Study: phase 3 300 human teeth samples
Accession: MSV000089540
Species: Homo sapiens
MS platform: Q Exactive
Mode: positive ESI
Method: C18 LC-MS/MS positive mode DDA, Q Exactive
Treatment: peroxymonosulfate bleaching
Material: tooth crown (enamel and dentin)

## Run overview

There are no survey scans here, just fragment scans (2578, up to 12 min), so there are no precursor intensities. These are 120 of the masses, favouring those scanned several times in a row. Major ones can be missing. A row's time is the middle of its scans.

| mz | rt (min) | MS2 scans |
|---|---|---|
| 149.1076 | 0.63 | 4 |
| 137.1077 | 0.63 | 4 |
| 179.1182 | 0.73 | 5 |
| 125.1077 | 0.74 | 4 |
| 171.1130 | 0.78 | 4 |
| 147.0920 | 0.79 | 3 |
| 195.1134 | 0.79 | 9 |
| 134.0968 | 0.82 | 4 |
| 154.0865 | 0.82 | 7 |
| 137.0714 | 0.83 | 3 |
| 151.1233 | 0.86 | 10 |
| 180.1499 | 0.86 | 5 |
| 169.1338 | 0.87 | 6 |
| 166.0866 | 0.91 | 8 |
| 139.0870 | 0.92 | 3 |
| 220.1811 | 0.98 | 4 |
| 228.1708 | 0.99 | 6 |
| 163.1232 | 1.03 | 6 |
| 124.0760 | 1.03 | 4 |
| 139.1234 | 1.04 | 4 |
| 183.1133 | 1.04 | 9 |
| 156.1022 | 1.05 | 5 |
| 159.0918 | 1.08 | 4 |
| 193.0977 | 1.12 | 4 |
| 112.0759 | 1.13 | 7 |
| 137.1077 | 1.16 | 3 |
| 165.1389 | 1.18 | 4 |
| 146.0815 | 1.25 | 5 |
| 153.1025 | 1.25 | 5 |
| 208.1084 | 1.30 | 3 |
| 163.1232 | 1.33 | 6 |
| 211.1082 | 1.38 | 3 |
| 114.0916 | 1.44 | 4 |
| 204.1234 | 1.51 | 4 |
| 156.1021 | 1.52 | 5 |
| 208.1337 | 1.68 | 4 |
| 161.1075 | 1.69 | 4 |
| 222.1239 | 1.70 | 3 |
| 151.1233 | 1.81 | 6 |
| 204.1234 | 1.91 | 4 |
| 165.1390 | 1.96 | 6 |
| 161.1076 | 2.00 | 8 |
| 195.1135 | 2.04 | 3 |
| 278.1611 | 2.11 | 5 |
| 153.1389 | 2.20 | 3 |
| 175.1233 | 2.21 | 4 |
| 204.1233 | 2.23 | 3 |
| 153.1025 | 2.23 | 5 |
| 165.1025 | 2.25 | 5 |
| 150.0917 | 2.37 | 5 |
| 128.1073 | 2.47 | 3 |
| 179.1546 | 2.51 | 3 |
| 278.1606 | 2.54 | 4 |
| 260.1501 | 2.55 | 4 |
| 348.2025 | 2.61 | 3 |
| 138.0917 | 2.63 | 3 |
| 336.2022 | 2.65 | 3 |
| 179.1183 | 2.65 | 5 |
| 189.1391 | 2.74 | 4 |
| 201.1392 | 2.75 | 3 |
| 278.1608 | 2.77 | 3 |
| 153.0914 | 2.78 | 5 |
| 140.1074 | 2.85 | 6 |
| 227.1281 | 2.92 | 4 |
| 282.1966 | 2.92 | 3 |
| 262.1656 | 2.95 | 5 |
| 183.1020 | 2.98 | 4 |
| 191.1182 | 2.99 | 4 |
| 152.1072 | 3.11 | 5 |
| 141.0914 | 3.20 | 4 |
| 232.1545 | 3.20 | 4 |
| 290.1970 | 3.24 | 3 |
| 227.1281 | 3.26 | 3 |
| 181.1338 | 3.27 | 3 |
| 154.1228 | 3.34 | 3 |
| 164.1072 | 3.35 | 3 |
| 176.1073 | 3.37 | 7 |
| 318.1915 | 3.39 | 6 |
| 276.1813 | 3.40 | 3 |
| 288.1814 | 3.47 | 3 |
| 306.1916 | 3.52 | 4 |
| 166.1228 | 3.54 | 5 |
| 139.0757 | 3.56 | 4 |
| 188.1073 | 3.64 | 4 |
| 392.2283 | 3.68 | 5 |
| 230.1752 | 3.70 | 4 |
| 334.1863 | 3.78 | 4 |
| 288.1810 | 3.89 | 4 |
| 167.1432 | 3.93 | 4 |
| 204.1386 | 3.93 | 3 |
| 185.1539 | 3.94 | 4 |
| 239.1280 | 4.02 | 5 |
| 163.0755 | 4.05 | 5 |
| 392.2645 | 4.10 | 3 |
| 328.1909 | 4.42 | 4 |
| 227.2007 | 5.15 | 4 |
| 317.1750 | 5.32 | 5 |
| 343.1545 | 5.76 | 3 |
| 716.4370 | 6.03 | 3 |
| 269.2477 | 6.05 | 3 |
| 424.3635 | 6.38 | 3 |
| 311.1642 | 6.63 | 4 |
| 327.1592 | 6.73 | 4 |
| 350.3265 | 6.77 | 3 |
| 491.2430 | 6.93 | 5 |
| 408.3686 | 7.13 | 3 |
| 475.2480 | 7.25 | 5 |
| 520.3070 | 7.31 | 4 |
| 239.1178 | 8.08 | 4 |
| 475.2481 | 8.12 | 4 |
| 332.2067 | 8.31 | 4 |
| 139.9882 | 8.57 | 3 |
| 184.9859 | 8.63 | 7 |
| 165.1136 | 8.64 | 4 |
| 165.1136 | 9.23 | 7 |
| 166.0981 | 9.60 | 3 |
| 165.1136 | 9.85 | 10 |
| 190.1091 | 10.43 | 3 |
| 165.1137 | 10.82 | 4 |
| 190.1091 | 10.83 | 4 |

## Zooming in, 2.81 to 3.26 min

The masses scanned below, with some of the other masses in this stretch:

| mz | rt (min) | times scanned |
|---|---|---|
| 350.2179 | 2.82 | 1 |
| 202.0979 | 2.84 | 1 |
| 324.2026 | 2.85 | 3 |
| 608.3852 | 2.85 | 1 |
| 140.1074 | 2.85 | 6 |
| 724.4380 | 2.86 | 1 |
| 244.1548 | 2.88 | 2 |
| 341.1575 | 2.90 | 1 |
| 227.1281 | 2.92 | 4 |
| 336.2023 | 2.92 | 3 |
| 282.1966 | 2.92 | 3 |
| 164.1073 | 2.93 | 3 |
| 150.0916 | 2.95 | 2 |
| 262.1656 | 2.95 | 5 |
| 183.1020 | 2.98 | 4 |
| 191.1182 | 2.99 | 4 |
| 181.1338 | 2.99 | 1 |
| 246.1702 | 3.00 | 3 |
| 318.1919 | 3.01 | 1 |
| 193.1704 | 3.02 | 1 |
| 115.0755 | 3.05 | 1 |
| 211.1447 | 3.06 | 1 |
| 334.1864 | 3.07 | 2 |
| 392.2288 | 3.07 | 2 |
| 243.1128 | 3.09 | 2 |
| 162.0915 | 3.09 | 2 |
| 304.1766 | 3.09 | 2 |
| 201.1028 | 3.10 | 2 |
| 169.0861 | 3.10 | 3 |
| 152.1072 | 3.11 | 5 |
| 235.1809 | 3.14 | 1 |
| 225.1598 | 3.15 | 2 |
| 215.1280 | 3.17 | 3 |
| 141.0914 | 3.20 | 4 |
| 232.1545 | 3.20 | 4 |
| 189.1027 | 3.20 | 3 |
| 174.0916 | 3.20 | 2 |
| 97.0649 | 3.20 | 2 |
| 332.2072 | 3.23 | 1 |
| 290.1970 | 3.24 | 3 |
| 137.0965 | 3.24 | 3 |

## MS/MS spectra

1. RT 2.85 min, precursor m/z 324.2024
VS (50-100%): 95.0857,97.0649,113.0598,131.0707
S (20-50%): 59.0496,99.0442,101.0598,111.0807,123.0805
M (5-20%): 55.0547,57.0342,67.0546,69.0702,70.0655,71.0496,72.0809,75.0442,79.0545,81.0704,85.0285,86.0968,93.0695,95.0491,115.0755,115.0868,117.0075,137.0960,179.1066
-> Ion C14H30NO7+, likely [M+NH4]+ of C14H26O7; structure open.
Peak formulas, by exact mass: m/z 55.0547 C4H7+; m/z 57.0342 C3H5O+; m/z 59.0496 C3H7O+; m/z 67.0546 C5H7+; m/z 69.0702 C5H9+; m/z 71.0496 C4H7O+; m/z 75.0442 C3H7O2+; m/z 79.0545 C6H7+; m/z 81.0704 C6H9+; m/z 85.0285 C4H5O2+; m/z 93.0695 C7H9+; m/z 95.0491 C6H7O+; m/z 95.0857 C7H11+; m/z 97.0649 C6H9O+; m/z 99.0442 C5H7O2+; m/z 101.0598 C5H9O2+; m/z 111.0807 C7H11O+; m/z 113.0598 C6H9O2+; m/z 115.0755 C6H11O2+; m/z 123.0805 C8H11O+; m/z 131.0707 C6H11O3+; m/z 137.0960 C9H13O+; m/z 179.1066 C11H15O2+

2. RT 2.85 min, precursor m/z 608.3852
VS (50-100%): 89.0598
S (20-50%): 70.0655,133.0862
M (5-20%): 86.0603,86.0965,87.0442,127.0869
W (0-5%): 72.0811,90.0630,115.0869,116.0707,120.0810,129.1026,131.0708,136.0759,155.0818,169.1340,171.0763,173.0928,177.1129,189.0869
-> Composition C26H58NO14+; not identified further. Likely class: Organooxygen compounds.
Peak formulas, by exact mass: m/z 87.0442 C4H7O2+; m/z 89.0598 C4H9O2+; m/z 133.0862 C6H13O3+; m/z 177.1129 C8H17O4+

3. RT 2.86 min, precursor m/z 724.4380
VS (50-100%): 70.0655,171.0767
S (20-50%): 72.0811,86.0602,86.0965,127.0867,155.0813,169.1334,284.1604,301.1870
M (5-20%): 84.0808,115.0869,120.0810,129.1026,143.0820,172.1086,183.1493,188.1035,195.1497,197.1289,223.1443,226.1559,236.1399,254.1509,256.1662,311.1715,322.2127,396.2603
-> Formula candidates: C37H62N3O11+ 0.18. Fragments with one fitting formula: 172.1086 C7H14N3O2+, 171.0767 C7H11N2O3+, 143.0820 C6H11N2O2+, 129.1026 C6H13N2O+, 127.0867 C6H11N2O+, 120.0810 C8H10N+, 115.0869 C5H11N2O+, 86.0965 C5H12N+, 86.0602 C4H8NO+, 84.0808 C5H10N+, 72.0811 C4H10N+, 70.0655 C4H8N+.

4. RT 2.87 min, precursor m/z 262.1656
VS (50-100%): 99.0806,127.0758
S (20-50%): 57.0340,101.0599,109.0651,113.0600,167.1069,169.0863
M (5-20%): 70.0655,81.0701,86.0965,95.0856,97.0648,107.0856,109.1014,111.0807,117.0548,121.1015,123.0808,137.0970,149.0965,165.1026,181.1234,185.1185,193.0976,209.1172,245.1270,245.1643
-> Ion C12H24NO5+, likely [M+NH4]+ of C12H20O5; structure open.
Peak formulas, by exact mass: m/z 57.0340 C3H5O+; m/z 81.0701 C6H9+; m/z 95.0856 C7H11+; m/z 97.0648 C6H9O+; m/z 99.0806 C6H11O+; m/z 101.0599 C5H9O2+; m/z 107.0856 C8H11+; m/z 109.0651 C7H9O+; m/z 109.1014 C8H13+; m/z 111.0807 C7H11O+; m/z 113.0600 C6H9O2+; m/z 117.0548 C5H9O3+; m/z 121.1015 C9H13+; m/z 123.0808 C8H11O+; m/z 127.0758 C7H11O2+; m/z 137.0970 C9H13O+; m/z 149.0965 C10H13O+; m/z 167.1069 C10H15O2+; m/z 169.0863 C9H13O3+; m/z 181.1234 C11H17O2+; m/z 185.1185 C10H17O3+ (C2H7NO2 lost); m/z 209.1172 C12H17O3+ (2 H2O + NH3 lost)

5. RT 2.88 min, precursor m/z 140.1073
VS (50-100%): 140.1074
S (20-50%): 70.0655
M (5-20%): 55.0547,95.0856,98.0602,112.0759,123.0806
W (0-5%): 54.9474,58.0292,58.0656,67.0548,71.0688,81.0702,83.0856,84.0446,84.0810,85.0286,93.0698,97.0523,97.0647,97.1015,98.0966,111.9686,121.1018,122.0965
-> Composition C8H14NO+; not identified further.
Peak formulas, by exact mass: m/z 55.0547 C4H7+ (C4H7NO lost); m/z 70.0655 C4H8N+ (C4H6O lost); m/z 81.0702 C6H9+ (C2H5NO lost); m/z 84.0446 C4H6NO+ (C4H8 lost); m/z 84.0810 C5H10N+ (C3H4O lost); m/z 95.0856 C7H11+ (CH3NO lost); m/z 97.0647 C6H9O+ (C2H5N lost); m/z 97.1015 C7H13+ (HNCO lost); m/z 98.0602 C5H8NO+ (C3H6 lost); m/z 98.0966 C6H12N+ (C2H2O lost); m/z 112.0759 C6H10NO+ (C2H4 lost); m/z 122.0965 C8H12N+ (H2O lost); m/z 123.0806 C8H11O+ (NH3 lost); m/z 140.1074 precursor

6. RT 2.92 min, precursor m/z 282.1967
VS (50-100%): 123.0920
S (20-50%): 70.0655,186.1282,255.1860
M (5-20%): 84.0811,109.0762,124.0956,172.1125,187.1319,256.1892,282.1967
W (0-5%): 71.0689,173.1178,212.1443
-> Composition C18H24N3+; not identified further.
Peak formulas, by exact mass: m/z 70.0655 C4H8N+; m/z 84.0811 C5H10N+; m/z 109.0762 C6H9N2+; m/z 123.0920 C7H11N2+; m/z 172.1125 C12H14N+; m/z 186.1282 C13H16N+ (C5H8N2 lost); m/z 212.1443 C15H18N+ (C3H6N2 lost); m/z 255.1860 C17H23N2+ (HCN lost); m/z 282.1967 precursor

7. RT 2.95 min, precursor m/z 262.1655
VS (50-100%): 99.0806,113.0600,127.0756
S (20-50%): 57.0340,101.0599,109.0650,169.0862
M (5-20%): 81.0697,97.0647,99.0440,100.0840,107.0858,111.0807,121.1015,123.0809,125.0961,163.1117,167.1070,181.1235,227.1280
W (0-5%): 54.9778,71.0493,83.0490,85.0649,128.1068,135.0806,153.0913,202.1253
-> Ion C12H24NO5+, likely [M+NH4]+ of C12H20O5; structure open.
Peak formulas, by exact mass: m/z 57.0340 C3H5O+; m/z 71.0493 C4H7O+; m/z 81.0697 C6H9+; m/z 83.0490 C5H7O+; m/z 97.0647 C6H9O+; m/z 99.0440 C5H7O2+; m/z 99.0806 C6H11O+; m/z 101.0599 C5H9O2+; m/z 107.0858 C8H11+; m/z 109.0650 C7H9O+; m/z 111.0807 C7H11O+; m/z 113.0600 C6H9O2+; m/z 121.1015 C9H13+; m/z 123.0809 C8H11O+; m/z 125.0961 C8H13O+; m/z 127.0756 C7H11O2+; m/z 135.0806 C9H11O+; m/z 153.0913 C9H13O2+; m/z 163.1117 C11H15O+; m/z 167.1070 C10H15O2+; m/z 169.0862 C9H13O3+; m/z 181.1235 C11H17O2+; m/z 227.1280 C12H19O4+ (H2O + NH3 lost)

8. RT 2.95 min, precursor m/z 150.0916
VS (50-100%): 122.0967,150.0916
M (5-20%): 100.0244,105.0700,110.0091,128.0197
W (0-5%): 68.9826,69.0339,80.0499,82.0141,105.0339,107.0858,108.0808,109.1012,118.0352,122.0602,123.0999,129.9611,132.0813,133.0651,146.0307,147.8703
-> Composition C9H12NO+; not identified further.
Peak formulas, by exact mass: m/z 105.0339 C7H5O+ (C2H7N lost); m/z 105.0700 C8H9+ (CH3NO lost); m/z 122.0967 C8H12N+ (CO lost); m/z 132.0813 C9H10N+ (H2O lost); m/z 150.0916 precursor

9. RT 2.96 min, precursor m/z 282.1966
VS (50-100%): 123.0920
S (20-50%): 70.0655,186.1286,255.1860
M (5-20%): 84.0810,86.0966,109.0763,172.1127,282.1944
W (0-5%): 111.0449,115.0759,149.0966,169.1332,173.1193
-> Composition C18H24N3+; not identified further.
Peak formulas, by exact mass: m/z 70.0655 C4H8N+; m/z 84.0810 C5H10N+; m/z 86.0966 C5H12N+; m/z 109.0763 C6H9N2+; m/z 123.0920 C7H11N2+; m/z 172.1127 C12H14N+; m/z 186.1286 C13H16N+ (C5H8N2 lost); m/z 255.1860 C17H23N2+ (HCN lost); m/z 282.1944 precursor

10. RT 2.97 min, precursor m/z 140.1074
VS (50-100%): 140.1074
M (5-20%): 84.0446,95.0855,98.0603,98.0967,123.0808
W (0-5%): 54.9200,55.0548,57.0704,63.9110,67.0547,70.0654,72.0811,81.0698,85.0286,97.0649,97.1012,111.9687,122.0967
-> Composition C8H14NO+; not identified further.
Peak formulas, by exact mass: m/z 55.0548 C4H7+ (C4H7NO lost); m/z 57.0704 C4H9+ (C4H5NO lost); m/z 67.0547 C5H7+ (C3H7NO lost); m/z 70.0654 C4H8N+ (C4H6O lost); m/z 72.0811 C4H10N+ (C4H4O lost); m/z 81.0698 C6H9+ (C2H5NO lost); m/z 84.0446 C4H6NO+ (C4H8 lost); m/z 95.0855 C7H11+ (CH3NO lost); m/z 97.0649 C6H9O+ (C2H5N lost); m/z 97.1012 C7H13+ (HNCO lost); m/z 98.0603 C5H8NO+ (C3H6 lost); m/z 98.0967 C6H12N+ (C2H2O lost); m/z 122.0967 C8H12N+ (H2O lost); m/z 123.0808 C8H11O+ (NH3 lost); m/z 140.1074 precursor

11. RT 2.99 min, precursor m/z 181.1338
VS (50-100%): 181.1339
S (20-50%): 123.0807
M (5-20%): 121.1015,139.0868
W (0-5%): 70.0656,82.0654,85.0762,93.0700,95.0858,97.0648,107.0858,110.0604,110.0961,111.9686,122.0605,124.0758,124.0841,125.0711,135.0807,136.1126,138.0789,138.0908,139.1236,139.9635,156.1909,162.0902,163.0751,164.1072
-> Composition C10H17N2O+; not identified further.
Peak formulas, by exact mass: m/z 70.0656 C4H8N+; m/z 85.0762 C4H9N2+ (C6H8O lost); m/z 121.1015 C9H13+ (CH4N2O lost); m/z 123.0807 C8H11O+ (C2H6N2 lost); m/z 136.1126 C9H14N+ (CH3NO lost); m/z 139.0868 C7H11N2O+ (C3H6 lost); m/z 164.1072 C10H14NO+ (NH3 lost); m/z 181.1339 precursor

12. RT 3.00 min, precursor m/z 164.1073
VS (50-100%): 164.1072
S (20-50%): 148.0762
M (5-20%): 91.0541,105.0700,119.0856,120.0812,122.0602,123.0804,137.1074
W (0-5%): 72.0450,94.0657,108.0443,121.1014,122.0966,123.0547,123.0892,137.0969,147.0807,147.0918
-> Composition C10H14NO+; not identified further.
Peak formulas, by exact mass: m/z 72.0450 C3H6NO+ (C7H8 lost); m/z 91.0541 C7H7+ (C3H7NO lost); m/z 94.0657 C6H8N+ (C4H6O lost); m/z 105.0700 C8H9+ (C2H5NO lost); m/z 108.0443 C6H6NO+ (C4H8 lost); m/z 119.0856 C9H11+ (CH3NO lost); m/z 120.0812 C8H10N+ (C2H4O lost); m/z 121.1014 C9H13+ (HNCO lost); m/z 122.0602 C7H8NO+ (C3H6 lost); m/z 122.0966 C8H12N+ (C2H2O lost); m/z 123.0804 C8H11O+ (C2H3N lost); m/z 137.0969 C9H13O+ (HCN lost); m/z 147.0807 C10H11O+ (NH3 lost); m/z 148.0762 C9H10NO+ (CH4 lost); m/z 164.1072 precursor

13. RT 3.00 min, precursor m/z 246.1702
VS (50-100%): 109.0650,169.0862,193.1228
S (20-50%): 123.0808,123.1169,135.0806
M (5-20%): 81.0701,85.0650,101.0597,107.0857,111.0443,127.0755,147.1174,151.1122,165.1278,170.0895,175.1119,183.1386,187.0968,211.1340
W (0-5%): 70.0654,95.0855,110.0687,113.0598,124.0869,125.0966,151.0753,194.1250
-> Composition C12H24NO4+; not identified further.
Peak formulas, by exact mass: m/z 81.0701 C6H9+; m/z 85.0650 C5H9O+; m/z 95.0855 C7H11+; m/z 101.0597 C5H9O2+; m/z 107.0857 C8H11+; m/z 109.0650 C7H9O+; m/z 111.0443 C6H7O2+; m/z 113.0598 C6H9O2+; m/z 123.0808 C8H11O+; m/z 123.1169 C9H15+; m/z 125.0966 C8H13O+; m/z 127.0755 C7H11O2+; m/z 135.0806 C9H11O+; m/z 147.1174 C11H15+; m/z 151.0753 C9H11O2+; m/z 151.1122 C10H15O+; m/z 165.1278 C11H17O+; m/z 169.0862 C9H13O3+; m/z 175.1119 C12H15O+; m/z 183.1386 C11H19O2+ (CH5NO2 lost); m/z 187.0968 C9H15O4+ (C3H9N lost); m/z 193.1228 C12H17O2+ (2 H2O + NH3 lost); m/z 211.1340 C12H19O3+ (H2O + NH3 lost)

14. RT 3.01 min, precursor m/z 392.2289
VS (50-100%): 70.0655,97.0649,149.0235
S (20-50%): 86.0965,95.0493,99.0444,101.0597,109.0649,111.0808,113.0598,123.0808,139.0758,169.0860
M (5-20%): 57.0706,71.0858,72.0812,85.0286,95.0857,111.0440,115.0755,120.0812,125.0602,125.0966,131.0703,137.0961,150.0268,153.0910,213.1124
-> Composition C18H34NO8+; not identified further.
Peak formulas, by exact mass: m/z 57.0706 C4H9+; m/z 71.0858 C5H11+; m/z 85.0286 C4H5O2+; m/z 95.0493 C6H7O+; m/z 95.0857 C7H11+; m/z 97.0649 C6H9O+; m/z 99.0444 C5H7O2+; m/z 101.0597 C5H9O2+; m/z 109.0649 C7H9O+; m/z 111.0440 C6H7O2+; m/z 111.0808 C7H11O+; m/z 113.0598 C6H9O2+; m/z 115.0755 C6H11O2+; m/z 123.0808 C8H11O+; m/z 125.0602 C7H9O2+; m/z 125.0966 C8H13O+; m/z 131.0703 C6H11O3+; m/z 137.0961 C9H13O+; m/z 139.0758 C8H11O2+; m/z 149.0235 C8H5O3+; m/z 153.0910 C9H13O2+; m/z 169.0860 C9H13O3+; m/z 213.1124 C11H17O4+

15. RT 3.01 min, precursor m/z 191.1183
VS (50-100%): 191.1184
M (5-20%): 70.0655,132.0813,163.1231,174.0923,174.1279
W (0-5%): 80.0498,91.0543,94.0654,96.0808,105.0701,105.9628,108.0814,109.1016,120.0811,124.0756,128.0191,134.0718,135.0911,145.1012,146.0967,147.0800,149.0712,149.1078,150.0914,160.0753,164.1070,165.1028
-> Composition C11H15N2O+; not identified further.
Peak formulas, by exact mass: m/z 70.0655 C4H8N+; m/z 80.0498 C5H6N+; m/z 91.0543 C7H7+; m/z 94.0654 C6H8N+ (C5H7NO lost); m/z 96.0808 C6H10N+ (C5H5NO lost); m/z 105.0701 C8H9+ (C3H6N2O lost); m/z 108.0814 C7H10N+ (C4H5NO lost); m/z 109.1016 C8H13+ (C3H2N2O lost); m/z 120.0811 C8H10N+ (C3H5NO lost); m/z 124.0756 C7H10NO+ (C4H5N lost); m/z 132.0813 C9H10N+ (C2H5NO lost); m/z 135.0911 C8H11N2+ (C3H4O lost); m/z 146.0967 C10H12N+ (CH3NO lost); m/z 147.0800 C10H11O+ (CH4N2 lost); m/z 149.0712 C8H9N2O+ (C3H6 lost); m/z 149.1078 C9H13N2+ (C2H2O lost); m/z 150.0914 C9H12NO+ (C2H3N lost); m/z 160.0753 C10H10NO+ (CH5N lost); m/z 163.1231 C10H15N2+ (CO lost); m/z 164.1070 C10H14NO+ (HCN lost); m/z 165.1028 C9H13N2O+ (C2H2 lost); m/z 174.0923 C11H12NO+ (NH3 lost); m/z 191.1184 precursor

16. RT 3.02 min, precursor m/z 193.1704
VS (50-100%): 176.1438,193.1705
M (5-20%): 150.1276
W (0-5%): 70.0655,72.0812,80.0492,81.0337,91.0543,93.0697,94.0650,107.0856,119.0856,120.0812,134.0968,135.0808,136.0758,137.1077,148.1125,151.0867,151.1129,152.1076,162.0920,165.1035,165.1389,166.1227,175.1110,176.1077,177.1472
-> Ion C12H21N2+, likely [M+H]+ of C12H20N2; structure open.
Peak formulas, by exact mass: m/z 70.0655 C4H8N+; m/z 72.0812 C4H10N+; m/z 120.0812 C8H10N+ (C4H11N lost); m/z 148.1125 C10H14N+ (C2H7N lost); m/z 150.1276 C10H16N+ (C2H5N lost); m/z 165.1389 C10H17N2+ (C2H4 lost); m/z 176.1438 C12H18N+ (NH3 lost); m/z 193.1705 precursor

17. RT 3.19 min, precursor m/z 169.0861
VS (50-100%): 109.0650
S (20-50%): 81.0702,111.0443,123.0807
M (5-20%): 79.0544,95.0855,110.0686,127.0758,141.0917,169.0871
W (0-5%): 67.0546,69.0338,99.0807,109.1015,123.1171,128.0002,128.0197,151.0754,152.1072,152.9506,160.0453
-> Composition C9H13O3+; not identified further.
Peak formulas, by exact mass: m/z 79.0544 C6H7+ (C3H6O3 lost); m/z 81.0702 C6H9+ (C3H4O3 lost); m/z 95.0855 C7H11+ (C2H2O3 lost); m/z 99.0807 C6H11O+ (C3H2O2 lost); m/z 109.0650 C7H9O+ (C2H4O2 lost); m/z 111.0443 C6H7O2+ (C3H6O lost); m/z 123.0807 C8H11O+ (CH2O2 lost); m/z 127.0758 C7H11O2+ (C2H2O lost); m/z 141.0917 C8H13O2+ (CO lost); m/z 151.0754 C9H11O2+ (H2O lost); m/z 169.0871 precursor

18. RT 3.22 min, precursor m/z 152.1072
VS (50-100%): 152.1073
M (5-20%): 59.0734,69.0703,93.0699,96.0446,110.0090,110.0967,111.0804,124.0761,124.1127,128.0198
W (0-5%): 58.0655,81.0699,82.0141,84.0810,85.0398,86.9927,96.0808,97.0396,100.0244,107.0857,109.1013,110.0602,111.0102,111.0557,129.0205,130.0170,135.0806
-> Composition C9H14NO+; not identified further.
Peak formulas, by exact mass: m/z 58.0655 C3H8N+ (C6H6O lost); m/z 69.0703 C5H9+ (C4H5NO lost); m/z 81.0699 C6H9+ (C3H5NO lost); m/z 84.0810 C5H10N+ (C4H4O lost); m/z 93.0699 C7H9+ (C2H5NO lost); m/z 96.0446 C5H6NO+ (C4H8 lost); m/z 96.0808 C6H10N+ (C3H4O lost); m/z 107.0857 C8H11+ (CH3NO lost); m/z 109.1013 C8H13+ (HNCO lost); m/z 110.0602 C6H8NO+ (C3H6 lost); m/z 110.0967 C7H12N+ (C2H2O lost); m/z 111.0804 C7H11O+ (C2H3N lost); m/z 124.0761 C7H10NO+ (C2H4 lost); m/z 124.1127 C8H14N+ (CO lost); m/z 135.0806 C9H11O+ (NH3 lost); m/z 152.1073 precursor

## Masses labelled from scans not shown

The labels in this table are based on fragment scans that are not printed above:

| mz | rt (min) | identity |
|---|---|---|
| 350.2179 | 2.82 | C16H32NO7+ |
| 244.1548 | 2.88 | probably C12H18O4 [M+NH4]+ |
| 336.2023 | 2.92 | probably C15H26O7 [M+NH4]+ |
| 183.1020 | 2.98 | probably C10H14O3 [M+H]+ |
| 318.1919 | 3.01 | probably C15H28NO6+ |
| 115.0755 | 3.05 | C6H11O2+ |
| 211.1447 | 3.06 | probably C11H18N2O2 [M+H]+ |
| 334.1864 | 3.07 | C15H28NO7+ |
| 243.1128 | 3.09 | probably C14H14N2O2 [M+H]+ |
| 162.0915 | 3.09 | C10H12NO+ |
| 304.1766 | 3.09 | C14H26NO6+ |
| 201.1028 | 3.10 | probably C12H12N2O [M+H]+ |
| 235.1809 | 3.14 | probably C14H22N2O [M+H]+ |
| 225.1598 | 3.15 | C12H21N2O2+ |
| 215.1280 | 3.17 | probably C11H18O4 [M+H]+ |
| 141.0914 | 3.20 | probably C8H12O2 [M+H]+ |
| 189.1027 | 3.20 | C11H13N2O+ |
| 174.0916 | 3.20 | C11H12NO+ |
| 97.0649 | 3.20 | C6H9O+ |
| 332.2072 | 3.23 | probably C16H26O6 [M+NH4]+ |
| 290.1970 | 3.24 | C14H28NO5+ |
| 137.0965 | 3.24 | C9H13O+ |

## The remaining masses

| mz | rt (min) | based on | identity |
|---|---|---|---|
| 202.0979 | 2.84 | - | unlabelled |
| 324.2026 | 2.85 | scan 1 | probably C14H26O7 [M+NH4]+ |
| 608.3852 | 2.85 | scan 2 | C26H58NO14+ |
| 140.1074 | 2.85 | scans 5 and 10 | C8H14NO+ |
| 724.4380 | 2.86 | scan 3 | unlabelled |
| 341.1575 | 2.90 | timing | probably [M+Na]+ of the molecule that gives 336.2023 (C15H26O7) |
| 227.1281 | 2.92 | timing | probably [M+H-H2O]+ of the molecule that gives 262.1656 (C12H20O5) |
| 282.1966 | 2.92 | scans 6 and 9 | C18H24N3+ |
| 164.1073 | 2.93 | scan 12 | C10H14NO+ |
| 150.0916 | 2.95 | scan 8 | C9H12NO+ |
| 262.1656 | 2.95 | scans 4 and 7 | probably C12H20O5 [M+NH4]+ |
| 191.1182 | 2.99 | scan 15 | C11H15N2O+ |
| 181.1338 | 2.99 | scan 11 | C10H17N2O+ |
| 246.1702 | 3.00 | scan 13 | C12H24NO4+ |
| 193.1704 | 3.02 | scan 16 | probably C12H20N2 [M+H]+ |
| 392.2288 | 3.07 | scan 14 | C18H34NO8+ |
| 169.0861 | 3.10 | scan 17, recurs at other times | C9H13O3+ (perhaps background, or a peak's tail) |
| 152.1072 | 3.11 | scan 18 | C9H14NO+ |
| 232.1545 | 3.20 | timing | probably [M+NH4]+ of the molecule that gives 215.1280 (C11H18O4) |

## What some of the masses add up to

- At 2.92 min, 2 masses probably come from one molecule, C15H26O7: 336.2023 [M+NH4]+ and 341.1575 [M+Na]+.
- At 2.95 min, 2 masses probably come from one molecule, C12H20O5: 262.1656 [M+NH4]+ and 227.1281 [M+H-H2O]+.
- At 3.17 min, 2 masses probably come from one molecule, C11H18O4: 215.1280 [M+H]+ and 232.1545 [M+NH4]+.